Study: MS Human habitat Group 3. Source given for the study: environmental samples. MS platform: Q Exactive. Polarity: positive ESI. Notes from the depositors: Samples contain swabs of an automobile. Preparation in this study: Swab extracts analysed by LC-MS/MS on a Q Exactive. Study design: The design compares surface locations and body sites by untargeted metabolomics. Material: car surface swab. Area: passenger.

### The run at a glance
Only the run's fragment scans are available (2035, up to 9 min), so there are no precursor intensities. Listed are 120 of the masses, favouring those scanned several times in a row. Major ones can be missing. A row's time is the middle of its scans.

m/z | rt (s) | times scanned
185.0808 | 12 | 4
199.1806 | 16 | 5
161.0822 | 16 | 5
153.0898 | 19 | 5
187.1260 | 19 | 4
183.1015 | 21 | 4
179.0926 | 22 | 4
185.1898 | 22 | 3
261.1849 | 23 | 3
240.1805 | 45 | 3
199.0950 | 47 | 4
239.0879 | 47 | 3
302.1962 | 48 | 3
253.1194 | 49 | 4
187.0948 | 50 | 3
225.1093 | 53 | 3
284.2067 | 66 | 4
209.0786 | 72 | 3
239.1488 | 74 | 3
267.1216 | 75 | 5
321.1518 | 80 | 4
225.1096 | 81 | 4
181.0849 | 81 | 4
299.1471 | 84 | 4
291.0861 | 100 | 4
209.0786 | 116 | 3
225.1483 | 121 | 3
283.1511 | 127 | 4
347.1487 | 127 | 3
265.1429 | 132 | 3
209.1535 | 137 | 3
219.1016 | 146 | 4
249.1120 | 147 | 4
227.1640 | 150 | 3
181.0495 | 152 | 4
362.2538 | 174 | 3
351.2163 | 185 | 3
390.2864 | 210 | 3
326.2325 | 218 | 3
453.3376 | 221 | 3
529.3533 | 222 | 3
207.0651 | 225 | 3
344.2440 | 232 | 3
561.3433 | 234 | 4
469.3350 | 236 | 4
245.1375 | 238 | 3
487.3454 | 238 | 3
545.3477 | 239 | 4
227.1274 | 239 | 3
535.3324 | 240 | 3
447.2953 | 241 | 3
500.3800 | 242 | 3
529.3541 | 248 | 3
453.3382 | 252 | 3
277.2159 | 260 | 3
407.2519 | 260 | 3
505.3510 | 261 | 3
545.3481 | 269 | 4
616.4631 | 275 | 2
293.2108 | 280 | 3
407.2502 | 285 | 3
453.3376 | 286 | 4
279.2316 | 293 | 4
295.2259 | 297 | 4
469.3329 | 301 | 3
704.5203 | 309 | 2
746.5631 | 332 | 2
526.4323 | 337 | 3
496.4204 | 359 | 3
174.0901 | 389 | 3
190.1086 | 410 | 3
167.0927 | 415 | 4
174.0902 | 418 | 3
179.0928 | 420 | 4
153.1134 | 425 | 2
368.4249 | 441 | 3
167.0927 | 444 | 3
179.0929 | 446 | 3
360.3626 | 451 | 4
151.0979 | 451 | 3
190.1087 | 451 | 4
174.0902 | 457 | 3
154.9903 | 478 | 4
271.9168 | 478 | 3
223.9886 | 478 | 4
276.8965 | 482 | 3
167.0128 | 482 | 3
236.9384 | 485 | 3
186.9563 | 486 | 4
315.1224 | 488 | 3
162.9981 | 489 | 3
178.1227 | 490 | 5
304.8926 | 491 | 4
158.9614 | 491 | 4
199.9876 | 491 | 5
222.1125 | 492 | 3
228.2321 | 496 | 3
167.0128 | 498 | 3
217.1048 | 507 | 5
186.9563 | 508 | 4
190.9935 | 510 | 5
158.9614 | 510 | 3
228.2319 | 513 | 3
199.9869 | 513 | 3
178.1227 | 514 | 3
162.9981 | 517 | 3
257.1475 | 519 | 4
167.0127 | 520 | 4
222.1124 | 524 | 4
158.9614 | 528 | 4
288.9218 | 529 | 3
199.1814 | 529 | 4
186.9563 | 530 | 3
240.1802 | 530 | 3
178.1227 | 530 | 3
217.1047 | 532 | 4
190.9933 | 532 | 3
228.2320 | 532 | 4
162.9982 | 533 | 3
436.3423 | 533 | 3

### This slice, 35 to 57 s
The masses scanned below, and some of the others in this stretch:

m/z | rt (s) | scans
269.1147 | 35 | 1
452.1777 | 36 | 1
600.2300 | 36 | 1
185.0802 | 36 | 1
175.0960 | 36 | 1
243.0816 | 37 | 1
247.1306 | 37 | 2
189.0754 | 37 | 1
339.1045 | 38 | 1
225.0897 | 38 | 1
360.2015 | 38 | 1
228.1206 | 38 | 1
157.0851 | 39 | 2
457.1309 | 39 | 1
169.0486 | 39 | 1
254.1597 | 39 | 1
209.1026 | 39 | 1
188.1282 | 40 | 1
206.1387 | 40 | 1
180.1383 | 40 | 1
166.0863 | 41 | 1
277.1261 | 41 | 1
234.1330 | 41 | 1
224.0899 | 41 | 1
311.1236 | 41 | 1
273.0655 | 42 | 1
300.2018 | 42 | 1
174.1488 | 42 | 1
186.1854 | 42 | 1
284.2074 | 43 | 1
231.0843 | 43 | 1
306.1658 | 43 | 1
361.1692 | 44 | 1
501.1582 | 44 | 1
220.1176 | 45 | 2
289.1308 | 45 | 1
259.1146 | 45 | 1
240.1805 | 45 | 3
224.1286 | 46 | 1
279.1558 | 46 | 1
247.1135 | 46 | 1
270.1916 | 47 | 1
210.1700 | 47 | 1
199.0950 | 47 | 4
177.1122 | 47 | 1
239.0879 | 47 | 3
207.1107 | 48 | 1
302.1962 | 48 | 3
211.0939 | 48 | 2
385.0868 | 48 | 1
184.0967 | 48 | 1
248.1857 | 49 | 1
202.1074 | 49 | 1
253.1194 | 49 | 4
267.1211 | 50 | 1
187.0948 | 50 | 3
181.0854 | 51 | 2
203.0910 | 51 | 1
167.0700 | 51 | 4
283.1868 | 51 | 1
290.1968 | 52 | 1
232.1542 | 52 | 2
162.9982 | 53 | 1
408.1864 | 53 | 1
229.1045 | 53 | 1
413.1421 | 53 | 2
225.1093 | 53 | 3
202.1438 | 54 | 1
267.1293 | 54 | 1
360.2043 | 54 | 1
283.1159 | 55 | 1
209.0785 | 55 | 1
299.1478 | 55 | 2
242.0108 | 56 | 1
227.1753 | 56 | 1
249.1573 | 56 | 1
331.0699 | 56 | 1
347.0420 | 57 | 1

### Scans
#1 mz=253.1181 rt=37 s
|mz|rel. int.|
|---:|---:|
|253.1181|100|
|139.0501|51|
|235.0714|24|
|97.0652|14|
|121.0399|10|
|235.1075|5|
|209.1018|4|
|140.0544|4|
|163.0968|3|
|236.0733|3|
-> C12H17N2O4+; most likely C12H16N2O4 as [M+H]+. No structure assigned.
Fragment ions:
m/z 253.1181 precursor
m/z 235.1075 C12H15N2O3+ (H2O lost)
m/z 139.0501 C6H7N2O2+
m/z 121.0399 C6H5N2O+
m/z 97.0652 C6H9O+

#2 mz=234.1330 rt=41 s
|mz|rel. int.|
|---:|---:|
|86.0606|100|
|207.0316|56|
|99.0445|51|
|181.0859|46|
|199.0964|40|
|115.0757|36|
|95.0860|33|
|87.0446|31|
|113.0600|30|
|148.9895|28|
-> Ion formula probably C10H20NO5+.

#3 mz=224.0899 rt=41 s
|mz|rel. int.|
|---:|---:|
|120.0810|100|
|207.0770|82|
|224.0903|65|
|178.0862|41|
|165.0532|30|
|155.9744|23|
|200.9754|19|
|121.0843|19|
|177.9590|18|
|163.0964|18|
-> Ion formula probably C9H15NNaO4+. Another ion of the same compound would help confirm this.

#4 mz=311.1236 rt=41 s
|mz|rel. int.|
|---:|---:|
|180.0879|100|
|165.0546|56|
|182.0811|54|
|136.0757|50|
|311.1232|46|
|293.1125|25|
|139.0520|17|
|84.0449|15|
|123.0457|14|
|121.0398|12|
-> [M+H]+ of C14H18N2O6, probably Glutamyltyrosine, NC(CCC(=O)NC(Cc1ccc(O)cc1)C(=O)O)C(=O)O. Likely class: Carboxylic acids and derivatives.
Fragment ions:
m/z 311.1232 precursor
m/z 293.1125 C14H17N2O5+ (H2O lost)
m/z 182.0811 C9H12NO3+
m/z 180.0879 C6H14NO5+
m/z 165.0546 C9H9O3+
m/z 136.0757 C8H10NO+ tyrosine immonium
m/z 121.0398 C6H5N2O+
m/z 84.0449 C4H6NO+
Possible structures for C14H18N2O6 [M+H]+ (probability):
Glutamyltyrosine, NC(CCC(=O)NC(Cc1ccc(O)cc1)C(=O)O)C(=O)O 0.89
something else 0.11

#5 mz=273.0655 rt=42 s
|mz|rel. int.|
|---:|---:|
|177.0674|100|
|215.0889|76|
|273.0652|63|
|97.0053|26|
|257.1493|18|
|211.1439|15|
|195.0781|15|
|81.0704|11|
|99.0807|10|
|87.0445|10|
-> Small ions: 99.0807 C6H11O+, 87.0445 C4H7O2+, 81.0704 C6H9+.

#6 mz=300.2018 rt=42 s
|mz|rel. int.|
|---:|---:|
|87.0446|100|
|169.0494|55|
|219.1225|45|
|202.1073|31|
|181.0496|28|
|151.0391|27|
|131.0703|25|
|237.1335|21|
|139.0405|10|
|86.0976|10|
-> Ion formula probably C12H30NO7+. Another ion of the same compound would help confirm this.
Fragment ions:
m/z 237.1335 C10H21O6+
m/z 219.1225 C10H19O5+
m/z 202.1073 C9H16NO4+
m/z 131.0703 C6H11O3+
m/z 87.0446 C4H7O2+

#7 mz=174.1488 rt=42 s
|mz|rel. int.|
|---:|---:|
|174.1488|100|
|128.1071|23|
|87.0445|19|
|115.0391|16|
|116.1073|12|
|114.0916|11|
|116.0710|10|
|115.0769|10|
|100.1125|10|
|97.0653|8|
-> C9H20NO2+; most likely C9H19NO2 as [M+H]+. No structure assigned.
Fragment ions:
m/z 174.1488 precursor
m/z 128.1071 C7H14NO+ (C2H6O lost)
m/z 116.1073 C6H14NO+ (C3H6O lost)
m/z 116.0710 C5H10NO2+ (C4H10 lost)
m/z 114.0916 C6H12NO+ (C3H8O lost)
m/z 100.1125 C6H14N+ (C3H6O2 lost)
m/z 97.0653 C6H9O+
m/z 87.0445 C4H7O2+ (C5H13N lost)

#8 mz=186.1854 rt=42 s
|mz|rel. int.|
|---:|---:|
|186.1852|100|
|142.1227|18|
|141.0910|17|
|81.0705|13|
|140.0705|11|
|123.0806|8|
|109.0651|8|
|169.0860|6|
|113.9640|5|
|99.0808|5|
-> Ion formula C11H24NO+; adduct and structure open. A better scan would help confirm this.

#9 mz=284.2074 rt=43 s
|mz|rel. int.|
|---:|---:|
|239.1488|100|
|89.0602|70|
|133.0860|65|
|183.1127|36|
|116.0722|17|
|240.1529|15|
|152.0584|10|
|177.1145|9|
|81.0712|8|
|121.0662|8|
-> C12H30NO6+; most likely C12H26O6 as [M+NH4]+. No structure assigned. Likely class: Organooxygen compounds. A better scan would help confirm this.
Fragment ions:
m/z 239.1488 C10H23O6+ (C2H7N lost)
m/z 89.0602 C4H9O2+
Possible structures for C12H26O6 [M+NH4]+ (probability):
3,6,9,12,15-Pentaoxaheptadecan-1-ol, CCOCCOCCOCCOCCOCCO 0.49
something else 0.51

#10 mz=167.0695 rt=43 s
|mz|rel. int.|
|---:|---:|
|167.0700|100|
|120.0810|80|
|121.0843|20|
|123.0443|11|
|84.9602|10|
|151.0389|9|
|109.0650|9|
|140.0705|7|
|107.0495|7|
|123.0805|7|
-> Small ions: 123.0805 C8H11O+, 123.0443 C7H7O2+, 109.0650 C7H9O+, 107.0495 C7H7O+.

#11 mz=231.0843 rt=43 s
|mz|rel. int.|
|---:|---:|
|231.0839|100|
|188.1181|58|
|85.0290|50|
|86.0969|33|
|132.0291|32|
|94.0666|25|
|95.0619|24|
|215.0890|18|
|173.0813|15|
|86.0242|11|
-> Small ions: 86.0242 C3H4NO2+.

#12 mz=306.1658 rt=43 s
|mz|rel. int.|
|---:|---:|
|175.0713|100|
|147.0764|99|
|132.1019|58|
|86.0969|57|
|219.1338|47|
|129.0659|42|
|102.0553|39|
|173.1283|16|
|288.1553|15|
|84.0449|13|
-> C12H24N3O6+; most likely C12H23N3O6 as [M+H]+. No structure assigned. Likely class: Polypeptides.
Fragment ions:
m/z 288.1553 C12H22N3O5+ (H2O lost)
m/z 219.1338 C9H19N2O4+ (C3H5NO2 lost)
m/z 175.0713 C6H11N2O4+
m/z 173.1283 C8H17N2O2+
m/z 147.0764 C5H11N2O3+
m/z 132.1019 C6H14NO2+
m/z 129.0659 C5H9N2O2+
m/z 102.0553 C4H8NO2+
m/z 86.0969 C5H12N+
m/z 84.0449 C4H6NO+
Possible structures for C12H23N3O6 [M+H]+ (probability):
Ser-Ser-Leu, CC(C)CC(NC(=O)C(CO)NC(=O)C(N)CO)C(=O)O 0.49
Ser-Ser-Ile, CCC(C)C(NC(=O)C(CO)NC(=O)C(N)CO)C(=O)O 0.10
something else 0.41

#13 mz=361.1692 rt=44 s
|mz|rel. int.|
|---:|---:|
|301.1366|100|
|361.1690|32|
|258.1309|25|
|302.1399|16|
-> Ranked ion formulas (unconfirmed): C12H26N4NaO7+, score 0.09.

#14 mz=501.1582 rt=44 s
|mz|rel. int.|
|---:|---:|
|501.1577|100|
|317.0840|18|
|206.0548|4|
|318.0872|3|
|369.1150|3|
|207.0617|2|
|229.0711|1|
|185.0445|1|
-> Tentatively COc1cc(OC)c(OC2OC(COC3OCC(O)(CO)C3O)C(O)C(O)C2O)c(OC)c1 or a related isomer (C20H30O13, [M+Na]+). Likely class: Organooxygen compounds.
Fragment ions:
m/z 501.1577 precursor
m/z 369.1150 C15H22NaO9+
m/z 317.0840 C11H18NaO9+
m/z 229.0711 C10H13O6+
m/z 206.0548 C9H11NaO4+•
m/z 185.0445 C8H9O5+

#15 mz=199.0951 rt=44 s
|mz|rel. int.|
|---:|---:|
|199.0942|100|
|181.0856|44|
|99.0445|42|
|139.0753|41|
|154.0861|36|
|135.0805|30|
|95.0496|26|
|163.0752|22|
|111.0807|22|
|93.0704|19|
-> Precursor loses H2O to 181.0856, 2 H2O to 163.0752, C2H4O2 to 139.0753, CH2O2 + H2O to 135.0805. Small ions: 135.0805 C9H11O+, 111.0807 C7H11O+, 99.0445 C5H7O2+, 95.0496 C6H7O+, 93.0704 C7H9+.

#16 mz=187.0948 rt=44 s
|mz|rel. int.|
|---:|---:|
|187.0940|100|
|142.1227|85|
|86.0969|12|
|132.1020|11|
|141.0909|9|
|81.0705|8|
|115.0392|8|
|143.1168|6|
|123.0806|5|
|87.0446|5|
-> Small ions: 123.0806 C8H11O+, 115.0392 C5H7O3+.

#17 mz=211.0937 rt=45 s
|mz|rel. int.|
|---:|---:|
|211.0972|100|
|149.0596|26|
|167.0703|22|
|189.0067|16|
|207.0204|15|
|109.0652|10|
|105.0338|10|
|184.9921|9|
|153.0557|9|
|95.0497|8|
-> No annotation.

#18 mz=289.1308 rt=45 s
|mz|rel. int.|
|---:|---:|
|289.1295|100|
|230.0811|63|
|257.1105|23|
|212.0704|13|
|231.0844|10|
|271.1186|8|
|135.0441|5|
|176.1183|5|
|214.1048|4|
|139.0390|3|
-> Ion formula probably C14H17N4O3+. A better scan would help confirm this.
Fragment ions:
m/z 289.1295 precursor
m/z 271.1186 C14H15N4O2+ (H2O lost)
m/z 230.0811 C13H12NO3+ (CH5N3 lost)
m/z 212.0704 C13H10NO2+ (CH7N3O lost)
m/z 176.1183 C10H14N3+
m/z 139.0390 C7H7O3+
m/z 135.0441 C8H7O2+

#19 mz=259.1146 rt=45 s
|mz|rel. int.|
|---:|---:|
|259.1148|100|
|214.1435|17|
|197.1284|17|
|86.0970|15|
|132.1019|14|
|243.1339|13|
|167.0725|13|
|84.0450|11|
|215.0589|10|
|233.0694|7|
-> Not annotated.

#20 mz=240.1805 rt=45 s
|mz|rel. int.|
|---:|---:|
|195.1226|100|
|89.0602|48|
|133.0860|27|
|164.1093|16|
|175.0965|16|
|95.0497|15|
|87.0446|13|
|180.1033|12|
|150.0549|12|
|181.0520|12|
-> Ion formula probably C10H26NO5+.
Fragment ions:
m/z 195.1226 C8H19O5+ (C2H7N lost)
m/z 95.0497 C6H7O+
m/z 89.0602 C4H9O2+
m/z 87.0446 C4H7O2+

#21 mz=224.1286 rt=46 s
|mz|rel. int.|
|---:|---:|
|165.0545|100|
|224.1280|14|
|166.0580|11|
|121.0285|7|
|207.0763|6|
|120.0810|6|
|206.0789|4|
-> C12H18NO3+; most likely C12H18NO3 as [M]+. No structure assigned.
Fragment ions:
m/z 224.1280 precursor
m/z 165.0545 C9H9O3+ (C3H9N lost)
m/z 121.0285 C7H5O2+
m/z 120.0810 C8H10N+
Possible structures for C12H18NO3 [M]+ (probability):
4-Hydroxybenzoylcholine, C[N+](C)(C)CCOC(=O)c1ccc(O)cc1 0.30
something else 0.70

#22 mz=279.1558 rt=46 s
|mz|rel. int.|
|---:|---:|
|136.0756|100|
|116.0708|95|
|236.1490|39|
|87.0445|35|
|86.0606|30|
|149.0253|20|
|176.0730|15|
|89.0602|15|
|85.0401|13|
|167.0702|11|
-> Ion formula probably C11H23N2O6+. Likely class: Carboxylic acids and derivatives.
Fragment ions:
m/z 236.1490 C10H22NO5+ (HNCO lost)
m/z 167.0702 C9H11O3+
m/z 136.0756 C8H10NO+
m/z 116.0708 C5H10NO2+
m/z 89.0602 C4H9O2+
m/z 87.0445 C4H7O2+
m/z 86.0606 C4H8NO+
m/z 85.0401 C3H5N2O+

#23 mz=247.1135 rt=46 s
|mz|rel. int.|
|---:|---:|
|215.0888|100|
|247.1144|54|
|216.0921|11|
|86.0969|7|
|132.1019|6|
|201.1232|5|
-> Precursor loses CH4O to 215.0888. Small ions: 86.0969 C5H12N+.

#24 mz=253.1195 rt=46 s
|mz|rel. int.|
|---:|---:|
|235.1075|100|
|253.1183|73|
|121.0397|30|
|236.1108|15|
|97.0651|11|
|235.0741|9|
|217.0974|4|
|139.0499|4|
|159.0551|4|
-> C12H17N2O4+; most likely C12H16N2O4 as [M+H]+. No structure assigned.
Fragment ions:
m/z 253.1183 precursor
m/z 235.1075 C12H15N2O3+ (H2O lost)
m/z 217.0974 C12H13N2O2+ (2 H2O lost)
m/z 159.0551 C9H7N2O+
m/z 139.0499 C6H7N2O2+
m/z 121.0397 C6H5N2O+
m/z 97.0651 C6H9O+

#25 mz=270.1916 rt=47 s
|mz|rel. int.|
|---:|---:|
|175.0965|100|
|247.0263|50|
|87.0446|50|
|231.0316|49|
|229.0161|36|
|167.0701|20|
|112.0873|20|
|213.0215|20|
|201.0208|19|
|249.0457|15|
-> Ion formula probably C11H28NO6+. A better scan would help confirm this. Much of the strong signal is not assigned to this ion.

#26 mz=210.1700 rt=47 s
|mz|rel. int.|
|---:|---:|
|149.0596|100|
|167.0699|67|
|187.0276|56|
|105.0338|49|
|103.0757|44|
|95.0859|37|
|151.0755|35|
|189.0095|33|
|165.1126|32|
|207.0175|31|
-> Precursor loses C2H7N to 165.1126. Small ions: 165.1126 C7H17O4+.

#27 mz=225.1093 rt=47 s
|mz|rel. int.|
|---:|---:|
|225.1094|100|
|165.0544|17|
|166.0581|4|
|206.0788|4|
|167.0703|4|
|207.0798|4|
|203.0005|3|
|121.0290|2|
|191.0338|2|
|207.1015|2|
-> Unknown.

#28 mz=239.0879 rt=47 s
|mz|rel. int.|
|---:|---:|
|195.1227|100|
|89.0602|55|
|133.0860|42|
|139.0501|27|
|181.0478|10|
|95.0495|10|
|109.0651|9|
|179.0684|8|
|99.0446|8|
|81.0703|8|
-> Small ions: 109.0651 C7H9O+, 99.0446 C5H7O2+, 95.0495 C6H7O+, 89.0602 C4H9O2+, 81.0703 C6H9+.

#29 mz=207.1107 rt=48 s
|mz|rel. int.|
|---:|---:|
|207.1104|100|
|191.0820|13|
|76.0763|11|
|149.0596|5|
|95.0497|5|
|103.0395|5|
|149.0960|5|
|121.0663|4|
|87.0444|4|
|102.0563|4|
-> Ion formula probably C9H16N2NaO2+. Another ion of the same compound would help confirm this.

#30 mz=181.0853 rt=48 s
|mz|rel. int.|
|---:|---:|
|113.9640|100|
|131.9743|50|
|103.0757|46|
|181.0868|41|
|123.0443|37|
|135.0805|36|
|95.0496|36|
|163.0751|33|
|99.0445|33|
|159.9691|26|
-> Ion formula probably C10H13O3+. May be an in-source fragment.
Fragment ions:
m/z 181.0868 precursor
m/z 163.0751 C10H11O2+ (H2O lost)
m/z 135.0805 C9H11O+ (CH2O2 lost)
m/z 123.0443 C7H7O2+ (C3H6O lost)
m/z 99.0445 C5H7O2+ (C5H6O lost)
m/z 95.0496 C6H7O+ (C4H6O2 lost)

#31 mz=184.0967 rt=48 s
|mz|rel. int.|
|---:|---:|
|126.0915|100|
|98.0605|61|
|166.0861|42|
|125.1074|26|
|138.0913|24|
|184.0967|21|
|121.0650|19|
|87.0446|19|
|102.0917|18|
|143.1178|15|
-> Ion formula C9H14NO3+; adduct and structure open.
Fragment ions:
m/z 184.0967 precursor
m/z 166.0861 C9H12NO2+ (H2O lost)
m/z 138.0913 C8H12NO+ (CH2O2 lost)
m/z 126.0915 C7H12NO+ (C2H2O2 lost)
m/z 121.0650 C8H9O+ (CH5NO2 lost)
m/z 102.0917 C5H12NO+ (C4H2O2 lost)
m/z 98.0605 C5H8NO+ (C4H6O2 lost)
m/z 87.0446 C4H7O2+ (C5H7NO lost)

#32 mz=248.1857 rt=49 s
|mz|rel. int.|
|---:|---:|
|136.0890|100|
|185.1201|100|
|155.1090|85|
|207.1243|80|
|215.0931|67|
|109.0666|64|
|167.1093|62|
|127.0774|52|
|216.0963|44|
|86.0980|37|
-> Ion formula probably C12H26NO4+. A better scan would help confirm this. Much of the strong signal is not assigned to this ion.

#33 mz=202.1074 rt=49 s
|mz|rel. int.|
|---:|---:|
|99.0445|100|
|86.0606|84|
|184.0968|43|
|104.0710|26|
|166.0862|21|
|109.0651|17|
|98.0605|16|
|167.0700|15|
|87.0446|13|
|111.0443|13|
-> Ion formula C9H16NO4+; adduct and structure open. May be an in-source fragment.
Fragment ions:
m/z 184.0968 C9H14NO3+ (H2O lost)
m/z 167.0700 C9H11O3+ (H2O + NH3 lost)
m/z 166.0862 C9H12NO2+ (2 H2O lost)
m/z 111.0443 C6H7O2+ (C3H9NO2 lost)
m/z 109.0651 C7H9O+ (C2H7NO3 lost)
m/z 104.0710 C4H10NO2+ (C5H6O2 lost)
m/z 99.0445 C5H7O2+
m/z 98.0605 C5H8NO+
m/z 87.0446 C4H7O2+
m/z 86.0606 C4H8NO+

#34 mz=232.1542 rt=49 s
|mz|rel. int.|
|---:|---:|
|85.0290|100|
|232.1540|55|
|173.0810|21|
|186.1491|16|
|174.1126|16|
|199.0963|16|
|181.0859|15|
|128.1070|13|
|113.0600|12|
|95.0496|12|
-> acylcarnitine; CAR 4:0; C11H21NO4; [M+H]+.
Fragment ions:
m/z 232.1540 precursor
m/z 186.1491 C10H20NO2+ (CH2O2 lost)
m/z 174.1126 C8H16NO3+ (C3H6O lost)
m/z 173.0810 C8H13O4+ (C3H9N lost)
m/z 128.1070 C7H14NO+
m/z 113.0600 C6H9O2+
m/z 95.0496 C6H7O+
m/z 85.0290 C4H5O2+

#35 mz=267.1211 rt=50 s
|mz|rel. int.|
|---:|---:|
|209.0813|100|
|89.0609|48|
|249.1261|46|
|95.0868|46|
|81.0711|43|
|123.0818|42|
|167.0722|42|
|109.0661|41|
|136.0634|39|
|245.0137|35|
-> Unknown.

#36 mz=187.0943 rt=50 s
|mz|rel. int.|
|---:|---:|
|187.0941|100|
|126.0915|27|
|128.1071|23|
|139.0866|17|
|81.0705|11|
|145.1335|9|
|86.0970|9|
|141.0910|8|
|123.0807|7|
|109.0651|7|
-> No confident match or formula.

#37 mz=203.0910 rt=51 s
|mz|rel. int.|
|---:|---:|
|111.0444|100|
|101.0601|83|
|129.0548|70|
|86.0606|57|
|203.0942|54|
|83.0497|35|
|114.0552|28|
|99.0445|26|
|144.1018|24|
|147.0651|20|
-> Small ions: 129.0548 C6H9O3+, 111.0444 C6H7O2+, 101.0601 C5H9O2+, 99.0445 C5H7O2+, 86.0606 C4H8NO+, 83.0497 C5H7O+.

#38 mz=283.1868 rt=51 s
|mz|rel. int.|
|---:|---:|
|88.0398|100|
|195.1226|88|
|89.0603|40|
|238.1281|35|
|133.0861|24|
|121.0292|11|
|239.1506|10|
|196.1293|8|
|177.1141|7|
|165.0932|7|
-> Ranked ion formulas (unconfirmed): C11H27N2O6+, score 0.10. Small ions: 89.0603 C4H9O2+.

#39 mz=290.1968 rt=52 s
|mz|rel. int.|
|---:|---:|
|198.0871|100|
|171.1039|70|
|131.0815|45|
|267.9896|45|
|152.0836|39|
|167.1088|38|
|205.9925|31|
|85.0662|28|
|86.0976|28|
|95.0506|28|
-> Ion formula probably C14H28NO5+. A better scan would help confirm this.

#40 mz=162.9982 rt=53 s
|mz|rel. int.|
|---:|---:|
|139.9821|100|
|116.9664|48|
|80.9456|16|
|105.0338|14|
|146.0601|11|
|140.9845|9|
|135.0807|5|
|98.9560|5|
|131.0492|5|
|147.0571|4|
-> Reads as inorganic or metal-containing ion.

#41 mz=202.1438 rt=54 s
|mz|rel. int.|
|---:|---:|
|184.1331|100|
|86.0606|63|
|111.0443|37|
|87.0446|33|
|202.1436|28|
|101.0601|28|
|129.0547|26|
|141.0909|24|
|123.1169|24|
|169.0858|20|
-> C10H20NO3+; most likely C10H19NO3 as [M+H]+. No structure assigned.
Fragment ions:
m/z 202.1436 precursor
m/z 184.1331 C10H18NO2+ (H2O lost)
m/z 141.0909 C8H13O2+ (C2H7NO lost)
m/z 129.0547 C6H9O3+ (C4H11N lost)
m/z 123.1169 C9H15+ (CH5NO3 lost)
m/z 111.0443 C6H7O2+
m/z 101.0601 C5H9O2+
m/z 87.0446 C4H7O2+
m/z 86.0606 C4H8NO+

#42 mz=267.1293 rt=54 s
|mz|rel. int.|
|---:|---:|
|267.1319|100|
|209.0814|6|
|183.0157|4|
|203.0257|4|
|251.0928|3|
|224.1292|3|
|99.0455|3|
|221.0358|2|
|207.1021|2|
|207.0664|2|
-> Not annotated.

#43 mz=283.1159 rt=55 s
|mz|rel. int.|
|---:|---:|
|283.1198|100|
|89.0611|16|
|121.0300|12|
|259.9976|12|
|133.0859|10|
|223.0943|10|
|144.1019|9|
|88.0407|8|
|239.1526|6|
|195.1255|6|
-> Precursor loses C2H4O2 to 223.0943. Small ions: 144.1019 C7H14NO2+.

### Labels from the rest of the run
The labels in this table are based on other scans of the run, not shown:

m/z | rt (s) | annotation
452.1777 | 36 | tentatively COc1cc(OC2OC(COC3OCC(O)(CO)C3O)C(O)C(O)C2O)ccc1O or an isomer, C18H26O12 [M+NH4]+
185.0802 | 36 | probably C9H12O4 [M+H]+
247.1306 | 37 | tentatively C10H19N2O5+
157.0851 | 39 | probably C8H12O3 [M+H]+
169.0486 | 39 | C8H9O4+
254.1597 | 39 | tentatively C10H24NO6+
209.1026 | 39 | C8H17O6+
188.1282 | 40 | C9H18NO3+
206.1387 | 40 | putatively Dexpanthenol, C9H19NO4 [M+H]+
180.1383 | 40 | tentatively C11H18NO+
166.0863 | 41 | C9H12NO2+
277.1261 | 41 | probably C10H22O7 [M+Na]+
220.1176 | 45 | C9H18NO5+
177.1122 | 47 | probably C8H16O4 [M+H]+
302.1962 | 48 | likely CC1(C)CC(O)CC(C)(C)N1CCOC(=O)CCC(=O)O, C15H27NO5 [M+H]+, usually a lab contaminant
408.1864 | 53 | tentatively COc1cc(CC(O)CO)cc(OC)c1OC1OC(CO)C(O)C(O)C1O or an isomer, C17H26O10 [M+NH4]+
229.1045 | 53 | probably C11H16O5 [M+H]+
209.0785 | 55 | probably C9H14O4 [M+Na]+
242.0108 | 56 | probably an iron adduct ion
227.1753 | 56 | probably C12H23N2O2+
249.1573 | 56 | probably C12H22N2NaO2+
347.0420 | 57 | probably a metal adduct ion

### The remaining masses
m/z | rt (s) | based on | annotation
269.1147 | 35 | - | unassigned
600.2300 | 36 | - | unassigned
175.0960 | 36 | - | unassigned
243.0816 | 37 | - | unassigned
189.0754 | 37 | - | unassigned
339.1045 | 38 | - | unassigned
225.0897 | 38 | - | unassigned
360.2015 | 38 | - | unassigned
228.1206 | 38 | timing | probably [M+Na]+ of the molecule that gives 206.1387 (putatively Dexpanthenol)
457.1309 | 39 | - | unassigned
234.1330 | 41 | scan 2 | tentatively C10H20NO5+
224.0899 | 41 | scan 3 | tentatively C9H15NNaO4+
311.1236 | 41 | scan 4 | likely Glutamyltyrosine, C14H18N2O6 [M+H]+
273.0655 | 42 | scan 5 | unassigned
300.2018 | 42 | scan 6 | tentatively C12H30NO7+
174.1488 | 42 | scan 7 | probably C9H19NO2 [M+H]+
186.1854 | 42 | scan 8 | probably C11H24NO+
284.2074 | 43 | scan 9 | probably C12H26O6 [M+NH4]+
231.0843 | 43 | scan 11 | unassigned
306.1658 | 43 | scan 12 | probably C12H23N3O6 [M+H]+
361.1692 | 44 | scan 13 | unassigned
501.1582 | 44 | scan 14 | tentatively COc1cc(OC)c(OC2OC(COC3OCC(O)(CO)C3O)C(O)C(O)C2O)c(OC)c1 or an isomer, C20H30O13 [M+Na]+
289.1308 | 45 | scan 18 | tentatively C14H17N4O3+
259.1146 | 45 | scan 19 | unassigned
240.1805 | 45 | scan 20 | tentatively C10H26NO5+
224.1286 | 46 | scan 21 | probably C12H18NO3 [M]+
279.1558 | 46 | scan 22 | tentatively C11H23N2O6+
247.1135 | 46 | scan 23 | unassigned
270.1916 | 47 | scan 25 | tentatively C11H28NO6+ (the spectrum may be mixed)
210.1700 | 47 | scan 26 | unassigned
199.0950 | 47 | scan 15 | unassigned
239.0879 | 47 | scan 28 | unassigned
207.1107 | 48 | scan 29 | tentatively C9H16N2NaO2+
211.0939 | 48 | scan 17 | unassigned
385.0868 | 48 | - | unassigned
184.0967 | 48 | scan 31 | C9H14NO3+
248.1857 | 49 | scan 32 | tentatively C12H26NO4+ (the spectrum may be mixed)
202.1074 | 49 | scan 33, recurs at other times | C9H16NO4+ (perhaps background, or a peak's tail)
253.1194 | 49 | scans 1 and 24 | probably C12H16N2O4 [M+H]+
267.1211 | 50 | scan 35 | unassigned
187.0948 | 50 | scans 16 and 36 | unassigned
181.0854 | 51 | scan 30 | tentatively C10H13O3+
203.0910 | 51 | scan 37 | unassigned
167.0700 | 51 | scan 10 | unassigned
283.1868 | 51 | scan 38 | unassigned
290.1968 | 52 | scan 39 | tentatively C14H28NO5+
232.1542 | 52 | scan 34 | CAR 4:0, C11H21NO4 [M+H]+
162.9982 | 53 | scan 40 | probably an inorganic or metal-containing ion
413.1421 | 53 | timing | probably [M+Na]+ of the molecule that gives 408.1864 (tentatively COc1cc(CC(O)CO)cc(OC)c1OC1OC(CO)C(O)C(O)C1O or an isomer)
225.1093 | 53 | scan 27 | unassigned
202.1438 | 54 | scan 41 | probably C10H19NO3 [M+H]+
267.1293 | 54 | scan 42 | unassigned
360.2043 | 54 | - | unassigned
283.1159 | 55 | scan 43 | unassigned
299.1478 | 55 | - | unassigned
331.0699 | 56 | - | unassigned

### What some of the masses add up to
- At 40 s, 2 masses probably come from one molecule, putatively Dexpanthenol (C9H19NO4): 206.1387 [M+H]+ and 228.1206 [M+Na]+.
- At 53 s, 2 masses probably come from one molecule, tentatively COc1cc(CC(O)CO)cc(OC)c1OC1OC(CO)C(O)C(O)C1O or an isomer (C17H26O10): 408.1864 [M+NH4]+ and 413.1421 [M+Na]+.